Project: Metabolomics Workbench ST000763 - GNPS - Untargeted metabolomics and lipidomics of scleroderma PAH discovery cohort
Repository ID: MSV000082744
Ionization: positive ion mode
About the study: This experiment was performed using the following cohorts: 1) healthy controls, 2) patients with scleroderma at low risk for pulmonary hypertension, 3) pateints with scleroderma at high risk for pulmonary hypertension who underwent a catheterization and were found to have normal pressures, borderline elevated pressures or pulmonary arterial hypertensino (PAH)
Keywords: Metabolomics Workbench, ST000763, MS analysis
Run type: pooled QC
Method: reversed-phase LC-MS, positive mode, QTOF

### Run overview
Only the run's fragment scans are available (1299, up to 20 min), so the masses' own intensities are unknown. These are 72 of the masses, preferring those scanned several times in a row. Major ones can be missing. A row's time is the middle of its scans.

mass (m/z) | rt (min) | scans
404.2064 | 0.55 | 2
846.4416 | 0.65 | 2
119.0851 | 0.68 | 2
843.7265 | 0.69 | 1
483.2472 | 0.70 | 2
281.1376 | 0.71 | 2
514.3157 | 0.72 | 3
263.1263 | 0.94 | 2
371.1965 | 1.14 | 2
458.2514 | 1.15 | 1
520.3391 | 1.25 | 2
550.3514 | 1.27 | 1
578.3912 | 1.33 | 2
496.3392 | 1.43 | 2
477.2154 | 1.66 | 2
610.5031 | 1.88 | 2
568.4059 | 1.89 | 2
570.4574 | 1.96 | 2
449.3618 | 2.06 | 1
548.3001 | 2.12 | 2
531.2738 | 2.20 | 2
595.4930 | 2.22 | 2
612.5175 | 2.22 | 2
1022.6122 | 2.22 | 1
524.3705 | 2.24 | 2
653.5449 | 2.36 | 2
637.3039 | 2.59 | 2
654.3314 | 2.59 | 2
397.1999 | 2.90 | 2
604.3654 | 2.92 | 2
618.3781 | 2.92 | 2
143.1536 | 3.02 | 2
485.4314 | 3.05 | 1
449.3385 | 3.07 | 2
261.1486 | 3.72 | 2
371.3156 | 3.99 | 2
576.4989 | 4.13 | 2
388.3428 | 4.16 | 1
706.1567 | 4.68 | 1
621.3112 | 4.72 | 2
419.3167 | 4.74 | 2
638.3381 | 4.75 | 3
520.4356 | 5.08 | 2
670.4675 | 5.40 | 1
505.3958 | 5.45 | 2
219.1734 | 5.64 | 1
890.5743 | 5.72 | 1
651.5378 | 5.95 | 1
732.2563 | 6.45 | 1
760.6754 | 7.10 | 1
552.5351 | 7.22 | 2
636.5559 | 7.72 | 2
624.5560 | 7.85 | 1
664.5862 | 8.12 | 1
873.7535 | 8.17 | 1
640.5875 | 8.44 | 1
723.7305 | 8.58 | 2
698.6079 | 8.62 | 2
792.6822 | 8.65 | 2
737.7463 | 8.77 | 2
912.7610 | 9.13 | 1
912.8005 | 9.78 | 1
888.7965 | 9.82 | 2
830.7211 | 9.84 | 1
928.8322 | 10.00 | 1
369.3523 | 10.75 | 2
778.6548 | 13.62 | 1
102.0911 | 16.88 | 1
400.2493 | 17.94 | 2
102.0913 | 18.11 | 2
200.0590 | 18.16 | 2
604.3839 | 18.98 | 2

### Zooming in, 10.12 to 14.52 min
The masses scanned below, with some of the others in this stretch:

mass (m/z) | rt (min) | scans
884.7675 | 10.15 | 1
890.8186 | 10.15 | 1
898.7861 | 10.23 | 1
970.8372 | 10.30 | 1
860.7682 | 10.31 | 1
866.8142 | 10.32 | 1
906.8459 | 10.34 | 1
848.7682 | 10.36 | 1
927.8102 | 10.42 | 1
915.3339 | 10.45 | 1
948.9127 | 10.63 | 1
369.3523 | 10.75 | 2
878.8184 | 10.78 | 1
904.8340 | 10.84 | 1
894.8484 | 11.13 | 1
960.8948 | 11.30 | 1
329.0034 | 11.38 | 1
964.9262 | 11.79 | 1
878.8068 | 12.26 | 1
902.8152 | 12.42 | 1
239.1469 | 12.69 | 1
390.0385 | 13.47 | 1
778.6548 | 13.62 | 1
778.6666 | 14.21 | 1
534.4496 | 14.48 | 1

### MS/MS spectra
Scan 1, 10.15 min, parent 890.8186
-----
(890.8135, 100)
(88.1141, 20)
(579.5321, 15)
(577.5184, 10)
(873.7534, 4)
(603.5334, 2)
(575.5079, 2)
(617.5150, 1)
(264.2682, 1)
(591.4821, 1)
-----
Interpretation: Composition C56H108NO6+; not identified further. Class: Glycerolipids.

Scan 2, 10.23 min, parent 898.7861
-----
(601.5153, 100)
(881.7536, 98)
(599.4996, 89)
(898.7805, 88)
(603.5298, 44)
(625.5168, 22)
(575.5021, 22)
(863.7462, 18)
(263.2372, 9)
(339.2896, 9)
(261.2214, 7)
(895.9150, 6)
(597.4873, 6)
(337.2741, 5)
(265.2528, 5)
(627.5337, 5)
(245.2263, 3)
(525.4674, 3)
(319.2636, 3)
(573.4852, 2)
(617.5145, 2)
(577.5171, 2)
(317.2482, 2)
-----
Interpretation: Assigned product ions: 625.5168 C41H69O4+, 601.5153 C39H69O4+, 575.5021 C37H67O4+. Composition C57H104NO6+; not identified further.

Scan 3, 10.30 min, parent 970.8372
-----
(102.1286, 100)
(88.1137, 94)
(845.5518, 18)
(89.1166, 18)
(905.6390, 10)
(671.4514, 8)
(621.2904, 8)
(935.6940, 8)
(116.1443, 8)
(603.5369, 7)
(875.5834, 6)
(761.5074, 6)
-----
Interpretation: Small ions: 116.1443 C7H18N+, 102.1286 C6H16N+.

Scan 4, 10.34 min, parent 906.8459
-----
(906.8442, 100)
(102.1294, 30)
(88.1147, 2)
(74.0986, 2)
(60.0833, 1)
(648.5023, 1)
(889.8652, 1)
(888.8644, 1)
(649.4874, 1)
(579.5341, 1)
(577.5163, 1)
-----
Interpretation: Best ion formula, uncertain: C57H112NO6+. This scan alone may not settle the call.

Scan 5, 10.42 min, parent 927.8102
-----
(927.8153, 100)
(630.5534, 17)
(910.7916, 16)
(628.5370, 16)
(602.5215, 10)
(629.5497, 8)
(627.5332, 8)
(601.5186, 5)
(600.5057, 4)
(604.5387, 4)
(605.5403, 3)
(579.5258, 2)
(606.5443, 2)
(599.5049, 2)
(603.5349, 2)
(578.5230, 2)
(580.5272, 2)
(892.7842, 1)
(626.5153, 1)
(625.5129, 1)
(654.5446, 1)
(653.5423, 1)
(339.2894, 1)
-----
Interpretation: Best ion formula, uncertain: C58H107N2O6+. Another ion of the same compound would help confirm this.

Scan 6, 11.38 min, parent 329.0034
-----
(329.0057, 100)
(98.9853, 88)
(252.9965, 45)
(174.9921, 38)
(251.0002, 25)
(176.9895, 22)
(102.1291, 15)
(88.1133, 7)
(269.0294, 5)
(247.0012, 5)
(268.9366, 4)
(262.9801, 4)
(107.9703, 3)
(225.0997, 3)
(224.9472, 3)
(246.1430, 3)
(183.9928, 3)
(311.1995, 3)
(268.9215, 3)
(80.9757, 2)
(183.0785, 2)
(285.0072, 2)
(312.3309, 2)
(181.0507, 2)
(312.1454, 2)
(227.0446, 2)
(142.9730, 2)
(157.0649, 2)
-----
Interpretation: Small ions: 102.1291 C6H16N+, 88.1133 C5H14N+. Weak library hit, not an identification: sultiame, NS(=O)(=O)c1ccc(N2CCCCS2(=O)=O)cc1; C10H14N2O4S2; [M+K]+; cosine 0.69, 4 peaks.

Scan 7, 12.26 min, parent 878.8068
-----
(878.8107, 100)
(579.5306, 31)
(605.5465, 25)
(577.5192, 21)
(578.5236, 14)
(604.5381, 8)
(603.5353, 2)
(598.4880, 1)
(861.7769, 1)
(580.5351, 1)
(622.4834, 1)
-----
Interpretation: Best ion formula, uncertain: C55H106NO6+. What was isolated is the M+2 isotope of that ion.

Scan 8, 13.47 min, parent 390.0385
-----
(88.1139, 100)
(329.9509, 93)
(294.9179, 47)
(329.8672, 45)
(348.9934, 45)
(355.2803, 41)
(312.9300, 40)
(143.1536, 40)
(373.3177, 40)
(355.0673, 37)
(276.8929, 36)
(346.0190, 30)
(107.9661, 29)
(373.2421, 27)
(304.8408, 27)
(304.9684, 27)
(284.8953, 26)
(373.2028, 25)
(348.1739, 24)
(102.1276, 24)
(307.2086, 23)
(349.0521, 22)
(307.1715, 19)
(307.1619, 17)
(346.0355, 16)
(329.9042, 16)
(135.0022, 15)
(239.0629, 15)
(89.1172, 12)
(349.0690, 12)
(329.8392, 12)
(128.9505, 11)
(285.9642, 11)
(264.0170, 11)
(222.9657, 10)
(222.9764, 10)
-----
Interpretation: Small ions: 143.1536 C8H19N2+, 102.1276 C6H16N+.

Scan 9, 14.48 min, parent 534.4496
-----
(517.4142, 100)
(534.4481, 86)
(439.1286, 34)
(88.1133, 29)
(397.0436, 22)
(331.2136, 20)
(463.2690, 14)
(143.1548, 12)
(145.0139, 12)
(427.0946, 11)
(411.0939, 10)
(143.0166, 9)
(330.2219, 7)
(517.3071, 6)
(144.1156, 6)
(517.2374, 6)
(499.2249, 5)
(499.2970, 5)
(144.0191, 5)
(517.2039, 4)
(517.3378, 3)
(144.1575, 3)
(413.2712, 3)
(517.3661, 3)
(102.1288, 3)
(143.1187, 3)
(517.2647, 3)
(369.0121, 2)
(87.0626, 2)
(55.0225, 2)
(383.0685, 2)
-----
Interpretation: Small ions: 143.1548 C8H19N2+, 88.1133 C5H14N+.

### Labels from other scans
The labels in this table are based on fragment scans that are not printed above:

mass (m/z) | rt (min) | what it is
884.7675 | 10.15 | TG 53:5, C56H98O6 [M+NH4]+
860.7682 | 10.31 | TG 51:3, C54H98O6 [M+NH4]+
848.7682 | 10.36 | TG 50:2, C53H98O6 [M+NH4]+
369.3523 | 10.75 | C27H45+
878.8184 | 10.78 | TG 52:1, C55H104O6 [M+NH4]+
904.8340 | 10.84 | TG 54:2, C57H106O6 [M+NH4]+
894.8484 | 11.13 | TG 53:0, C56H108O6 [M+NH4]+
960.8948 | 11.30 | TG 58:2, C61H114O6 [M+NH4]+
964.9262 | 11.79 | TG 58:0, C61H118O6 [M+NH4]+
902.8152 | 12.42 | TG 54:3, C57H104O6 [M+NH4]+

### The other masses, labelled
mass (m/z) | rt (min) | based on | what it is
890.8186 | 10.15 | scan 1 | C56H108NO6+
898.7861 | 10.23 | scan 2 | probably C57H104NO6+
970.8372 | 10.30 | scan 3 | unassigned
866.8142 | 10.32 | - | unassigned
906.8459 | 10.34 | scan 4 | tentatively C57H112NO6+
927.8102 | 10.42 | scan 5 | tentatively C58H107N2O6+
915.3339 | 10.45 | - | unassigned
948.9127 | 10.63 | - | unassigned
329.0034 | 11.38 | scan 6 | unassigned
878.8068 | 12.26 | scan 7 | perhaps an isotope peak of C55H106NO6+
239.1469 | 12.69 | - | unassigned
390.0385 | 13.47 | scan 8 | unassigned
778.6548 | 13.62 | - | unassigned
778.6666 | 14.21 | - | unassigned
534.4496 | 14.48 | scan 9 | unassigned